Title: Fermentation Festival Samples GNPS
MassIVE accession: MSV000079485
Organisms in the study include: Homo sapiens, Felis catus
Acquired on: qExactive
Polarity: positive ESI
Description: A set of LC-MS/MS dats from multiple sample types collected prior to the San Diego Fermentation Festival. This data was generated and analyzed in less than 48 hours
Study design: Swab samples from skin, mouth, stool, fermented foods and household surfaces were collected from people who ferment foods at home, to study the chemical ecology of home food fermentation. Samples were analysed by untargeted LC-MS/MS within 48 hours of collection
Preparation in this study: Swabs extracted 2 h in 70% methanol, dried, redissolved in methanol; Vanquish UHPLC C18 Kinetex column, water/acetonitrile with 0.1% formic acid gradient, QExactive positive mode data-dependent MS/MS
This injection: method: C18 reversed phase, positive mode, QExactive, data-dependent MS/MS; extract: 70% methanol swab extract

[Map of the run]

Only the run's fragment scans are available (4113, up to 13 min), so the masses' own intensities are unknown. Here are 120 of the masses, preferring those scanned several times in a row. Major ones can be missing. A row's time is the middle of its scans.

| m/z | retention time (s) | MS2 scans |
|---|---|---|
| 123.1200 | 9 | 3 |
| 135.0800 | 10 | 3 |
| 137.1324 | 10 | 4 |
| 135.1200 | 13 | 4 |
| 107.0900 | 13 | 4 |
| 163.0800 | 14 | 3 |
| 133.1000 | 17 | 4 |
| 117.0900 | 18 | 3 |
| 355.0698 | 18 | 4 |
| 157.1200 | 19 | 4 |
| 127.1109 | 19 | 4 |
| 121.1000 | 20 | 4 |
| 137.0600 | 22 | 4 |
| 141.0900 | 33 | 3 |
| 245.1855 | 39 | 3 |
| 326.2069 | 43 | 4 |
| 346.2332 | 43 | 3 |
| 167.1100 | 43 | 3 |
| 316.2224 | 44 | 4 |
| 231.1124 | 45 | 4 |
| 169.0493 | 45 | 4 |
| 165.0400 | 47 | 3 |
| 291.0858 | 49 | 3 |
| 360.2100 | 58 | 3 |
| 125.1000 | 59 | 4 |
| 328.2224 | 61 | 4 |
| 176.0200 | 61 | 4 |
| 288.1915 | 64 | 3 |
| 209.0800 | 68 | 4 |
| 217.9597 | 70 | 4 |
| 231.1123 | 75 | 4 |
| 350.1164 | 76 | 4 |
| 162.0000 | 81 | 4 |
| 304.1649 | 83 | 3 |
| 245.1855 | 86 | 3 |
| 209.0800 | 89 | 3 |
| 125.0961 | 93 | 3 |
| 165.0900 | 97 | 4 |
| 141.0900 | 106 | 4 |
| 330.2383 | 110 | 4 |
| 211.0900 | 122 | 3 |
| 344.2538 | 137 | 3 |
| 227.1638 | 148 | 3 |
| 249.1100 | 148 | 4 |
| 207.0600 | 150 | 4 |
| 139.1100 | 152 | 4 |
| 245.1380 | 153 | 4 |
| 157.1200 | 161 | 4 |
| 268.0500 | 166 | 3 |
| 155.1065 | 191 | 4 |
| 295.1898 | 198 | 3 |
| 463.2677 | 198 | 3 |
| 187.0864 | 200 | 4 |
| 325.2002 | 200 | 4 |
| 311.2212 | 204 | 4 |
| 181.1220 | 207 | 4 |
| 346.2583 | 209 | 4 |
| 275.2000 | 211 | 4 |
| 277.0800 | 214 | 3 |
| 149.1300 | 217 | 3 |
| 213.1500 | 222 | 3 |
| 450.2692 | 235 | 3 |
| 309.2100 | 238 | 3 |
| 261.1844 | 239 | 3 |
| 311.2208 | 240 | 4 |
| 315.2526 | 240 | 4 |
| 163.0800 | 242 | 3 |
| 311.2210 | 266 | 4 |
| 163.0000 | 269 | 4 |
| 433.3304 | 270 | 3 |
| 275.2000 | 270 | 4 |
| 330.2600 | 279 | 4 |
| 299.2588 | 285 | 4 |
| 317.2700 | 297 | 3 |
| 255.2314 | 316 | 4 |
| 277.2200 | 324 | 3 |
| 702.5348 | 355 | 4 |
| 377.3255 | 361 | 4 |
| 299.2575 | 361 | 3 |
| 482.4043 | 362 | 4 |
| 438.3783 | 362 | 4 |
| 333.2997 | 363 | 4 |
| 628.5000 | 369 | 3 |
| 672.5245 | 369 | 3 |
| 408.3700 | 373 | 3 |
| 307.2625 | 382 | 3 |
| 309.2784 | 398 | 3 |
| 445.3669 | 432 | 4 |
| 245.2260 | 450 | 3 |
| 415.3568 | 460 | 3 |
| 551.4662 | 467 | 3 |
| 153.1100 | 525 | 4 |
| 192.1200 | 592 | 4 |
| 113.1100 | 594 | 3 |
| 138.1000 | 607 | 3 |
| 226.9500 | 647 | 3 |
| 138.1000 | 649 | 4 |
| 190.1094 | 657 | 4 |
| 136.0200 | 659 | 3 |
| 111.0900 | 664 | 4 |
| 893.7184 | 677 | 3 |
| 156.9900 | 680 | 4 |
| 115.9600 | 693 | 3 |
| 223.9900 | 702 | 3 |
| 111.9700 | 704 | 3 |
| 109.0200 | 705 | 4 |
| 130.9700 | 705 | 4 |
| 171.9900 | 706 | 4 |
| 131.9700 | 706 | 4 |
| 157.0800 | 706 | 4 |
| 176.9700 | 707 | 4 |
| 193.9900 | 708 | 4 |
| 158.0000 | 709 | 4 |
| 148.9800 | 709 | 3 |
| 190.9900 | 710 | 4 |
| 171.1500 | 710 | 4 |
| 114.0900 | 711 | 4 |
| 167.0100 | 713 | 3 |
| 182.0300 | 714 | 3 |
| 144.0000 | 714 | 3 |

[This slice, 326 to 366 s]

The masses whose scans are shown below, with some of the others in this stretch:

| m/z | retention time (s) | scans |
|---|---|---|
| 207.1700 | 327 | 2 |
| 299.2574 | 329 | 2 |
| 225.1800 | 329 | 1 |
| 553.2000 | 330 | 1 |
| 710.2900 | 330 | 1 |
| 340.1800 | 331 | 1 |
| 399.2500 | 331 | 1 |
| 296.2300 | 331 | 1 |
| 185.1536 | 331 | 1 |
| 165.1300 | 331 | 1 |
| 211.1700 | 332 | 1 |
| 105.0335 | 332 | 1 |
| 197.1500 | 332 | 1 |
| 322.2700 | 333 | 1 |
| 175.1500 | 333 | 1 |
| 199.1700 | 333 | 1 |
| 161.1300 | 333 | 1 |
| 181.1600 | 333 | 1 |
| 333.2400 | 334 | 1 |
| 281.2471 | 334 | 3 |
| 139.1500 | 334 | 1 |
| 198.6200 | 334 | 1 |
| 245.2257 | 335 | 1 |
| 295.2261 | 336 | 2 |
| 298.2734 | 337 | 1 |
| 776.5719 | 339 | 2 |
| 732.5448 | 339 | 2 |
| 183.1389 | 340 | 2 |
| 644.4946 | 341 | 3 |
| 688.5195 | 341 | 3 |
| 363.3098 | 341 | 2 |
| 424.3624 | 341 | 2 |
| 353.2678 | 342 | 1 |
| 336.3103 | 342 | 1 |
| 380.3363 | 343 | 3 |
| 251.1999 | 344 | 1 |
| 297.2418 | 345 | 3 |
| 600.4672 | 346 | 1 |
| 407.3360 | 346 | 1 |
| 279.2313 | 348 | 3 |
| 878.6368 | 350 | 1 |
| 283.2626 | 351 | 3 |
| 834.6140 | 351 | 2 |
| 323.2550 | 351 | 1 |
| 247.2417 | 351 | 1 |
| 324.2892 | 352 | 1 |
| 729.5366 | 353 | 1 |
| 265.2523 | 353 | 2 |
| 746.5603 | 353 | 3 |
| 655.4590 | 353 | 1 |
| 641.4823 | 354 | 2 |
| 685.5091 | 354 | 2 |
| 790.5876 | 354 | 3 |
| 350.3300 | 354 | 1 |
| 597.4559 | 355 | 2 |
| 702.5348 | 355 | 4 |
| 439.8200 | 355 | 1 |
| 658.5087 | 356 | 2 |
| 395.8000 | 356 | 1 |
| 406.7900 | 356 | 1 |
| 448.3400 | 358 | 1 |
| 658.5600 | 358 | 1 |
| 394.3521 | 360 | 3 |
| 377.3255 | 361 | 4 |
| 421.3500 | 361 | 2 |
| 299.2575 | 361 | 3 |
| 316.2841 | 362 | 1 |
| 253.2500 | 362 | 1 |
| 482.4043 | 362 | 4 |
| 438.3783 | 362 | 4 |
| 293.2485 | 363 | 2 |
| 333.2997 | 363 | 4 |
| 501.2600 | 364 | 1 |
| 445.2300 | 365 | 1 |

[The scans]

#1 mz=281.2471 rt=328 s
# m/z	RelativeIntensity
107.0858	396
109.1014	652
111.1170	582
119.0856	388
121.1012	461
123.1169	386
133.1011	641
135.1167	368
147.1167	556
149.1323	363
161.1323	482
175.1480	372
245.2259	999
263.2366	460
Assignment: Fragments: 245.2259 C18H29+, 133.1011 C10H13+, 111.1170 C8H15+, 109.1014 C8H13+. Tentative: FA 18:2 (C18H32O2, [M+H]+).

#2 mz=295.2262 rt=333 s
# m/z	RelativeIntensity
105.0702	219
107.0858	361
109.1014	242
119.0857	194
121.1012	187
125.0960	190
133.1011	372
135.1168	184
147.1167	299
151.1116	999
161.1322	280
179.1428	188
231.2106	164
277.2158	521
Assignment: Assigned product ions: 277.2158 C18H29O2+, 151.1116 C10H15O+. Tentative: FA 18:3;O (C18H30O3, [M+H]+). Belongs to fatty acid.

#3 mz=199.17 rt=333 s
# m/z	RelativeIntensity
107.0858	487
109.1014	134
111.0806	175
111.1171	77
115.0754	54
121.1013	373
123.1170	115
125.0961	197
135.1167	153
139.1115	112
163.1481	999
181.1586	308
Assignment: C12H22O2, [M+H]+: gamma-Dodecalactone or an isomer (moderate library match). CCCCCCCCC1CCC(=O)O1. Belongs to Organoheterocyclic compounds / Lactones.

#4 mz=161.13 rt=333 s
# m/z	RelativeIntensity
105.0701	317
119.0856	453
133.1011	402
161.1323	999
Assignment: No formula scored well. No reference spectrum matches.

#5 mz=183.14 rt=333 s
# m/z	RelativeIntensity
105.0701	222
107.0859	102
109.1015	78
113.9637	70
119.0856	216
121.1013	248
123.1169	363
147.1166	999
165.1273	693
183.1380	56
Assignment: Small ions: 109.1015 C8H13+, 107.0859 C8H11+. No formula scored well. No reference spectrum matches.

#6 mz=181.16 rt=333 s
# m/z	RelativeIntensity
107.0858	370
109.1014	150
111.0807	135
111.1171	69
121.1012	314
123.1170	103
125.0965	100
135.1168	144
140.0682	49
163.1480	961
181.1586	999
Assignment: Elutes with scan 3, and together they fit one molecule, C12H22O2, as [M+H]+ there and [M+H-H2O]+ here. From this scan alone: Small ions: 163.1480 C12H19+, 135.1168 C10H15+, 111.0807 C7H11O+, 109.1014 C8H13+, 107.0858 C8H11+. No formula scored well. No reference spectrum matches.

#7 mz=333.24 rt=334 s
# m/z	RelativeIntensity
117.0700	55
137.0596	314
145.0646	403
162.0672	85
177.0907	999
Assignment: Small ions: 117.0700 C9H9+. No formula scored well. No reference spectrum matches.

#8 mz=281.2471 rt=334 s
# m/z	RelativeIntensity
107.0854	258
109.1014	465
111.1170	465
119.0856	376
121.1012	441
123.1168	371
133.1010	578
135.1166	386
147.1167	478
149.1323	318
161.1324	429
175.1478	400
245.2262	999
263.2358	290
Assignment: Tentative: FA 18:2 (C18H32O2, [M+H]+). Compound class: fatty acid.

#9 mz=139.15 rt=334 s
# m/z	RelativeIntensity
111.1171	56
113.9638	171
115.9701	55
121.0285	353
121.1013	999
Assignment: Small ions: 111.1171 C8H15+. No formula scored well. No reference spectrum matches.

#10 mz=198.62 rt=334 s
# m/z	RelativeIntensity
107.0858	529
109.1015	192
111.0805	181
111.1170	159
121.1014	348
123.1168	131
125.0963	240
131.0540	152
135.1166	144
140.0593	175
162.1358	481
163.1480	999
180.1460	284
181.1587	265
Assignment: No formula scored well. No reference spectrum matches.

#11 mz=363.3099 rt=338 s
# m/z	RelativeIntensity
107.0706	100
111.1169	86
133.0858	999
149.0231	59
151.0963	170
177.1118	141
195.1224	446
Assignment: Assigned ions: 195.1224 C8H19O5+, 151.0963 C6H15O4+. [M+H]+, C20H42O5, CCCCCCCCCCCCOCCOCCOCCOCCO, 3,6,9,12-Tetraoxatetracosan-1-ol [level 2] Chain, branch and double-bond positions are not determined.

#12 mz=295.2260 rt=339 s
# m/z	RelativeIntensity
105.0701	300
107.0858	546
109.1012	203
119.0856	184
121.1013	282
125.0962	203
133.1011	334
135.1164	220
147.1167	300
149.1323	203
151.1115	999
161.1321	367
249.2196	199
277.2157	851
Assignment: Neutral losses: H2O (water) to 277.2157. Tentative: FA 18:3;O (C18H30O3, [M+H]+). Class: fatty acid.

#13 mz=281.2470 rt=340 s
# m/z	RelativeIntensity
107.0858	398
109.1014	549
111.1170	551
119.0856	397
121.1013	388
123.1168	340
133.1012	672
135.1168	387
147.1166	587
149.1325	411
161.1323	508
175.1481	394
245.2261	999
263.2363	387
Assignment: Tentative: FA 18:2 (C18H32O2, [M+H]+). Class: fatty acid.

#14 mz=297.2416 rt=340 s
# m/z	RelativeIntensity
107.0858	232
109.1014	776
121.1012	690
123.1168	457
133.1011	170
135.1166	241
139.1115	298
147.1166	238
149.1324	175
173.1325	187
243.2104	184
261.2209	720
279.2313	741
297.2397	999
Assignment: [M+H]+ of C18H32O3. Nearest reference: FA 18:2;O; the fit is partial.

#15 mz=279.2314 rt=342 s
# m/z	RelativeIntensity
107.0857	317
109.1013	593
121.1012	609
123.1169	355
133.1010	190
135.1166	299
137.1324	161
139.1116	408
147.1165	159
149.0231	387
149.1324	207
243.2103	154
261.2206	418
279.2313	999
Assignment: Tentative: FA 18:3 (C18H30O2, [M+H]+). Compound class: fatty acid.

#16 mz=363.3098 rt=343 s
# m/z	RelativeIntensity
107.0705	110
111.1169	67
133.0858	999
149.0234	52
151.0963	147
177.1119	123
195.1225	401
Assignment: Fragments: 195.1225 C8H19O5+, 151.0963 C6H15O4+. Level 2: 3,6,9,12-Tetraoxatetracosan-1-ol | C20H42O5 | [M+H]+ | O(CCOCCCCCCCCCCCC)CCOCCOCCO The spectrum does not place double bonds or branches.

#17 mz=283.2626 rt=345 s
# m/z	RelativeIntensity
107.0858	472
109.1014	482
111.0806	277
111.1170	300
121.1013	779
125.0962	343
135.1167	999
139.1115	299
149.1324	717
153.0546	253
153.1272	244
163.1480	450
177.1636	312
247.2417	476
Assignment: [M+H]+ of C18H34O2. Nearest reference: FA 18:1; the fit is partial.

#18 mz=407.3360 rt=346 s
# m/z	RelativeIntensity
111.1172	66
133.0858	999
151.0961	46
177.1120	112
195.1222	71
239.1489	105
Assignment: [M+H]+ of C22H46O6. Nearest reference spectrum Laureth-5, CCCCCCCCCCCCOCCOCCOCCOCCOCCO; the fit is partial, so an isomer is as likely. Chain isomers are possible.

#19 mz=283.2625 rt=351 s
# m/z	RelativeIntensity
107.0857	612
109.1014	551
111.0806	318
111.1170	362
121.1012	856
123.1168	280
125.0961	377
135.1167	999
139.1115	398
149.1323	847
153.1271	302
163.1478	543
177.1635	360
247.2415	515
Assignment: [M+H]+ of C18H34O2. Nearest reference: FA 18:1; the fit is partial.

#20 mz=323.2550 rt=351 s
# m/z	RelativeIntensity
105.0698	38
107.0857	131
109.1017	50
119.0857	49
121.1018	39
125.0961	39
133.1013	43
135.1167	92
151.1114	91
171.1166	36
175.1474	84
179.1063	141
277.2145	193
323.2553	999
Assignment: Small ions: 119.0857 C9H11+, 109.1017 C8H13+, 107.0857 C8H11+, 105.0698 C8H9+. No formula scored well. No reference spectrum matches.

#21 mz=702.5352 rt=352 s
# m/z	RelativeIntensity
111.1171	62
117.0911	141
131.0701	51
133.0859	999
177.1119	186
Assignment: Small ions: 133.0859 C6H13O3+, 131.0701 C6H11O3+, 117.0911 C6H13O2+, 111.1171 C8H15+. Commonly read as 133.0859 (polyethylene glycol unit), though other structures fit. No formula scored well. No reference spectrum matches.

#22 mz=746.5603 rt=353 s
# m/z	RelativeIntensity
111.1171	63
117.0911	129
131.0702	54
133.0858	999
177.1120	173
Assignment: Small ions: 133.0858 C6H13O3+, 131.0702 C6H11O3+, 117.0911 C6H13O2+, 111.1171 C8H15+. Commonly read as 133.0858 (polyethylene glycol unit), though other structures fit. No formula scored well. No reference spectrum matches.

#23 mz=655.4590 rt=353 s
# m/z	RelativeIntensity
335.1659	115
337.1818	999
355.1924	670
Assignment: No formula scored well. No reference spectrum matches.

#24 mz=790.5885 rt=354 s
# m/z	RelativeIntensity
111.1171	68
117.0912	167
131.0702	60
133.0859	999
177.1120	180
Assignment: Small ions: 133.0859 C6H13O3+, 131.0702 C6H11O3+, 117.0912 C6H13O2+, 111.1171 C8H15+. Commonly read as 133.0859 (polyethylene glycol unit), though other structures fit. No formula scored well. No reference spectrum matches.

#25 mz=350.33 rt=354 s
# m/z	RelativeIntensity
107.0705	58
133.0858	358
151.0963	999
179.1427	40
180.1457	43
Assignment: Small ions: 133.0858 C6H13O3+, 107.0705 C4H11O3+. Commonly read as 133.0858 (polyethylene glycol unit), though other structures fit. No formula scored well. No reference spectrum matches.

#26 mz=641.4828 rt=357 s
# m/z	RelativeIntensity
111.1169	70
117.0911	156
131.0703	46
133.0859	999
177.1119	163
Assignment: Small ions: 133.0859 C6H13O3+, 117.0911 C6H13O2+, 111.1169 C8H15+. Commonly read as 133.0859 (polyethylene glycol unit), though other structures fit. No formula scored well. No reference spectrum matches.

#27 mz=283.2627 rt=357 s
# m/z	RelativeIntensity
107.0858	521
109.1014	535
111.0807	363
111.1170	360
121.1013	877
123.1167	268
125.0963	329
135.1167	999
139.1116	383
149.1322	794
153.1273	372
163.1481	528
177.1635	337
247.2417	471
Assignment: Tentative: FA 18:1 (C18H34O2, [M+H]+). Belongs to fatty acid.

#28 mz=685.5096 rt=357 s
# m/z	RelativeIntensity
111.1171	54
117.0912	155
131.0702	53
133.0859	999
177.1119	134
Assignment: Small ions: 133.0859 C6H13O3+, 131.0702 C6H11O3+, 117.0912 C6H13O2+, 111.1171 C8H15+. Commonly read as 133.0859 (polyethylene glycol unit), though other structures fit. No formula scored well. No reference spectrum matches.

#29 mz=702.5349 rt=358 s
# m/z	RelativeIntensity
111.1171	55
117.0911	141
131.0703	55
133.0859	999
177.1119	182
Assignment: Small ions: 133.0859 C6H13O3+, 131.0703 C6H11O3+, 117.0911 C6H13O2+, 111.1171 C8H15+. Commonly read as 133.0859 (polyethylene glycol unit), though other structures fit. No formula scored well. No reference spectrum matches.

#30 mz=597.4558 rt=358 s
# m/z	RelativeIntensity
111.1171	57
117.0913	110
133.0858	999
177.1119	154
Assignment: Small ions: 133.0858 C6H13O3+, 117.0913 C6H13O2+, 111.1171 C8H15+. Commonly read as 133.0858 (polyethylene glycol unit), though other structures fit. No formula scored well. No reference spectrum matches.

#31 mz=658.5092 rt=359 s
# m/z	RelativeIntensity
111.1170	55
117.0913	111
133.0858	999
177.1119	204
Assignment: Small ions: 133.0858 C6H13O3+, 117.0913 C6H13O2+, 111.1170 C8H15+. Commonly read as 133.0858 (polyethylene glycol unit), though other structures fit. No formula scored well. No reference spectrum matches.

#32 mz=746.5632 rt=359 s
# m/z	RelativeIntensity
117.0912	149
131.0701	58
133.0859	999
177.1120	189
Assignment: Small ions: 133.0859 C6H13O3+, 131.0701 C6H11O3+, 117.0912 C6H13O2+. Commonly read as 133.0859 (polyethylene glycol unit), though other structures fit. No formula scored well. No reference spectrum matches.

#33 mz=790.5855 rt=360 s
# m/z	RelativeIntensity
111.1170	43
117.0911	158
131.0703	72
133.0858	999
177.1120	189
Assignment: Small ions: 133.0858 C6H13O3+, 131.0703 C6H11O3+, 117.0911 C6H13O2+. Commonly read as 133.0858 (polyethylene glycol unit), though other structures fit. No formula scored well. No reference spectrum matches.

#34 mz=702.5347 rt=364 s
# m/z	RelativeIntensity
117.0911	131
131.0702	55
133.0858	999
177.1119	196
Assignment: Small ions: 133.0858 C6H13O3+, 131.0702 C6H11O3+, 117.0911 C6H13O2+. Commonly read as 133.0858 (polyethylene glycol unit), though other structures fit. No formula scored well. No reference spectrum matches.

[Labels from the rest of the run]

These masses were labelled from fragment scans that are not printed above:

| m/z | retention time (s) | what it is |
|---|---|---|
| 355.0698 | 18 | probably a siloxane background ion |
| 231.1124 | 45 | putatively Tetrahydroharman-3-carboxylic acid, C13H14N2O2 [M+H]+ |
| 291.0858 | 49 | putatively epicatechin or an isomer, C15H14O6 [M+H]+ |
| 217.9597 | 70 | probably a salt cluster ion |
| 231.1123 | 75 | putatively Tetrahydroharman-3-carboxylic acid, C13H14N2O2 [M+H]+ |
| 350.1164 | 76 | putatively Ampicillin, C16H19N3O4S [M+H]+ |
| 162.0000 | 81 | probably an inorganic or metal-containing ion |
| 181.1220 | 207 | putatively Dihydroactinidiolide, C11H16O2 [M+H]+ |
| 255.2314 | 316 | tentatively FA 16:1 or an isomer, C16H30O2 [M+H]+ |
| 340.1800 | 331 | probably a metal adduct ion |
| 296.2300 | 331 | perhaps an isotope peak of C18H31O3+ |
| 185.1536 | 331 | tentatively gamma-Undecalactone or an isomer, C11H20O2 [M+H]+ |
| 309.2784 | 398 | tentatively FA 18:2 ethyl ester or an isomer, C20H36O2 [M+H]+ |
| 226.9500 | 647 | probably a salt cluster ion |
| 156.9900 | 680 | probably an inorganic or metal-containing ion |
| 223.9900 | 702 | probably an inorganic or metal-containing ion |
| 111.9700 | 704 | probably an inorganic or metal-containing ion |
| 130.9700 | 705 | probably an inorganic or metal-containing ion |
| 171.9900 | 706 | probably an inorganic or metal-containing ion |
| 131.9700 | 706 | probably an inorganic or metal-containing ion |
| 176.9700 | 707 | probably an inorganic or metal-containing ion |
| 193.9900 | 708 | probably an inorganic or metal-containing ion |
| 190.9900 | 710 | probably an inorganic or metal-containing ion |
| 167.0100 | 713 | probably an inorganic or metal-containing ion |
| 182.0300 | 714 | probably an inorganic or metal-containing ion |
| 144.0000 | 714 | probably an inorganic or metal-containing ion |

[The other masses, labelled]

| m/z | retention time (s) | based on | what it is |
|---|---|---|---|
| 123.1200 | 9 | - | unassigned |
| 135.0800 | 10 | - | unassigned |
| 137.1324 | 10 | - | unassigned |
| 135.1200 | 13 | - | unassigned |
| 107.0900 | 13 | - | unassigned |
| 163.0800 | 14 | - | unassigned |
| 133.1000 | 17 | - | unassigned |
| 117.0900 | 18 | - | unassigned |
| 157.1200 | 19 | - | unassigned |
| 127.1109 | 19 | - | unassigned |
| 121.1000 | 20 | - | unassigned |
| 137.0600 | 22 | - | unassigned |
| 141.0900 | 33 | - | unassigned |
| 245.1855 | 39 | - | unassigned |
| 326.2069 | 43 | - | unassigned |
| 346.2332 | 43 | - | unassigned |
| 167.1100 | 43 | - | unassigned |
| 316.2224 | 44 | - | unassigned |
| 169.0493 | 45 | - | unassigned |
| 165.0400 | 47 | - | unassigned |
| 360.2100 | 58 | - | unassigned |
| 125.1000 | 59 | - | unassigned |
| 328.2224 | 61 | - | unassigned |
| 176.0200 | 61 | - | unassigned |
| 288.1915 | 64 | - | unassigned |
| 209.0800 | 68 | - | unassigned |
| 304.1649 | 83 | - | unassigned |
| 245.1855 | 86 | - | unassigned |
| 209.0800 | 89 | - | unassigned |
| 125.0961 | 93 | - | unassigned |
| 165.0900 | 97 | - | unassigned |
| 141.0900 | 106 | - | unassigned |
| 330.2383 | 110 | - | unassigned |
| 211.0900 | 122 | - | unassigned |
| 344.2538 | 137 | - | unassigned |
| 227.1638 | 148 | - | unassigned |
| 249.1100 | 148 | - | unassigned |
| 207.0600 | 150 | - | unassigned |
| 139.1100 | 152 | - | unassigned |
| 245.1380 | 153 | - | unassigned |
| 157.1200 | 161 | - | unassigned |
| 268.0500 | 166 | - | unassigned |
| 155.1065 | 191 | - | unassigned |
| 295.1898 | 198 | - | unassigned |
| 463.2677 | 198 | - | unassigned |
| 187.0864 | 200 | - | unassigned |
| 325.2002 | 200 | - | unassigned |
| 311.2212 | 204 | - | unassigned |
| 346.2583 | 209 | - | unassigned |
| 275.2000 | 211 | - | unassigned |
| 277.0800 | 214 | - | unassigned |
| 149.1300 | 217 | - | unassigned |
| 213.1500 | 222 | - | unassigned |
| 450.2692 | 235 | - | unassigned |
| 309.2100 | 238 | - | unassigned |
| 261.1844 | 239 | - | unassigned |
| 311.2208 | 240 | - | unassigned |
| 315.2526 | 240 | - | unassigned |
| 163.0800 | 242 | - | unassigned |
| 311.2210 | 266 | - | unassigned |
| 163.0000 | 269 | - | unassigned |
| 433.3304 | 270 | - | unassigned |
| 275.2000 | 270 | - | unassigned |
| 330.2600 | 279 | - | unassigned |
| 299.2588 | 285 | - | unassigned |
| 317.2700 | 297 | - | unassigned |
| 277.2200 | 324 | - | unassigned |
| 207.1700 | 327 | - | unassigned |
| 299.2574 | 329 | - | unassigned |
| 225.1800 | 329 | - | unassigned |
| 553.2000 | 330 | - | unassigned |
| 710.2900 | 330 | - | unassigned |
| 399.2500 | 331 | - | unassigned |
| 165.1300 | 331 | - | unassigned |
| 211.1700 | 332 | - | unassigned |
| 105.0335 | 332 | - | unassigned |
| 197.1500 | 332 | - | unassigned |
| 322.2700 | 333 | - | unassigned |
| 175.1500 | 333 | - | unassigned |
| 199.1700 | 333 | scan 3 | tentatively gamma-Dodecalactone or an isomer, C12H22O2 [M+H]+ |
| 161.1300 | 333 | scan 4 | unassigned |
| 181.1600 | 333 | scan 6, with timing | probably [M+H-H2O]+ of the molecule that gives 199.1700 (tentatively gamma-Dodecalactone or an isomer) |
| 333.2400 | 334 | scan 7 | unassigned |
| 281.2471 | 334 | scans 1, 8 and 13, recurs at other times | tentatively FA 18:2 or an isomer, C18H32O2 [M+H]+ (perhaps background, or a peak's tail) |
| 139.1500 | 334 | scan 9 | unassigned |
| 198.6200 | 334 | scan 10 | unassigned |
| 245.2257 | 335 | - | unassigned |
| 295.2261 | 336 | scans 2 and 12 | tentatively FA 18:3;O or an isomer, C18H30O3 [M+H]+ |
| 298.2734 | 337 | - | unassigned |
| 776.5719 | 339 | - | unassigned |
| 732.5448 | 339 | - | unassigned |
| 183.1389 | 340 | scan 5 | unassigned |
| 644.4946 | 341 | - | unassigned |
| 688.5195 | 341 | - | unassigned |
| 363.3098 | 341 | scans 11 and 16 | putatively 3,6,9,12-Tetraoxatetracosan-1-ol or an isomer, C20H42O5 [M+H]+, usually a lab contaminant |
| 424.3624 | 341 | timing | probably [M+NH4]+ of the molecule that gives 407.3360 (tentatively Laureth-5 or an isomer), usually a lab contaminant |
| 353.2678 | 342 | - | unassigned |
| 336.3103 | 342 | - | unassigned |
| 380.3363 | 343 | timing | probably [M+NH4]+ of the molecule that gives 363.3098 (putatively 3,6,9,12-Tetraoxatetracosan-1-ol or an isomer), usually a lab contaminant |
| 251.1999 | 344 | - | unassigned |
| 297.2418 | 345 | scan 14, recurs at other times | tentatively FA 18:2;O or an isomer, C18H32O3 [M+H]+ (perhaps background, or a peak's tail) |
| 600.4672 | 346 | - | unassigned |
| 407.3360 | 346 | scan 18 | tentatively Laureth-5 or an isomer, C22H46O6 [M+H]+, usually a lab contaminant |
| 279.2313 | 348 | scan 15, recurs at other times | tentatively FA 18:3 or an isomer, C18H30O2 [M+H]+ (perhaps background, or a peak's tail) |
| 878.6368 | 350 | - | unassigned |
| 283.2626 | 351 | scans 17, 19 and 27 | tentatively FA 18:1 or an isomer, C18H34O2 [M+H]+ |
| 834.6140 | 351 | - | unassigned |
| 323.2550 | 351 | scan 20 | unassigned |
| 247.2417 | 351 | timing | probably [M+H-2H2O]+ of the molecule that gives 283.2626 (tentatively FA 18:1 or an isomer) |
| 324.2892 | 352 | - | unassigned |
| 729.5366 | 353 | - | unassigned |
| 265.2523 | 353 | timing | probably [M+H-H2O]+ of the molecule that gives 283.2626 (tentatively FA 18:1 or an isomer) |
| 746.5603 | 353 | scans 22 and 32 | unassigned |
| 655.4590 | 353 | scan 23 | unassigned |
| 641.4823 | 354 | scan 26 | unassigned |
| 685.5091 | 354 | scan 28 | unassigned |
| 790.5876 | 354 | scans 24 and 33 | unassigned |
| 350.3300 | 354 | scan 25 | unassigned |
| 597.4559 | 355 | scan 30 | unassigned |
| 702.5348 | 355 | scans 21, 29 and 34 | unassigned |
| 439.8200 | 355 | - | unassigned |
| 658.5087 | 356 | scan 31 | unassigned |
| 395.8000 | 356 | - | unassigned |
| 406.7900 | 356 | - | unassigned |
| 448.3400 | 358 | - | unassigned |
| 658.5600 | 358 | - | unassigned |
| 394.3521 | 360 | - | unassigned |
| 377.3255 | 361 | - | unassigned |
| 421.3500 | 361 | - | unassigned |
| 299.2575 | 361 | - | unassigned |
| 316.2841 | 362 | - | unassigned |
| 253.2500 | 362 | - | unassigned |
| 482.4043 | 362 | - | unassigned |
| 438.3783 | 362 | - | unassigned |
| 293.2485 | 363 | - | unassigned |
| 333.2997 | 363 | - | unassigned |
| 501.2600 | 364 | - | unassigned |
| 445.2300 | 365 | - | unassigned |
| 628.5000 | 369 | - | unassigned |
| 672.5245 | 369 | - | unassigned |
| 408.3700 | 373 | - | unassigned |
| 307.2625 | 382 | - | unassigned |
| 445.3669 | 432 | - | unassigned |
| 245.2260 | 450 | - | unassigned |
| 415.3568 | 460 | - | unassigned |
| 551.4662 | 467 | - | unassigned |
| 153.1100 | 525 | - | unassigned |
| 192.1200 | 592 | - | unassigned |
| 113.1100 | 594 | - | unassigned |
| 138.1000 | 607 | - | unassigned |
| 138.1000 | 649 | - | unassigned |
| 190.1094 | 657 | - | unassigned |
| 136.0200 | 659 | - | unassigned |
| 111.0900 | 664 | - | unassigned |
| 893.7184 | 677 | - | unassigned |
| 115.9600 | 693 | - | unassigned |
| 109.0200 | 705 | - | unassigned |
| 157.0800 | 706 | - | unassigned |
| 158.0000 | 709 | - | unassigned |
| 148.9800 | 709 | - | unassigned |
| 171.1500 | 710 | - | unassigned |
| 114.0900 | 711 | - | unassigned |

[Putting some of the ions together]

- At 333 s, 2 masses probably come from one molecule, tentatively gamma-Dodecalactone or an isomer (C12H22O2): 199.1700 [M+H]+ and 181.1600 [M+H-H2O]+.
- At 341 s, 2 masses probably come from one molecule, putatively 3,6,9,12-Tetraoxatetracosan-1-ol or an isomer (C20H42O5), usually a lab contaminant: 363.3098 [M+H]+ and 380.3363 [M+NH4]+.
- At 346 s, 2 masses probably come from one molecule, tentatively Laureth-5 or an isomer (C22H46O6), usually a lab contaminant: 407.3360 [M+H]+ and 424.3624 [M+NH4]+.
- At 351 s, 3 masses probably come from one molecule, tentatively FA 18:1 or an isomer (C18H34O2): 283.2626 [M+H]+, 265.2523 [M+H-H2O]+ and 247.2417 [M+H-2H2O]+.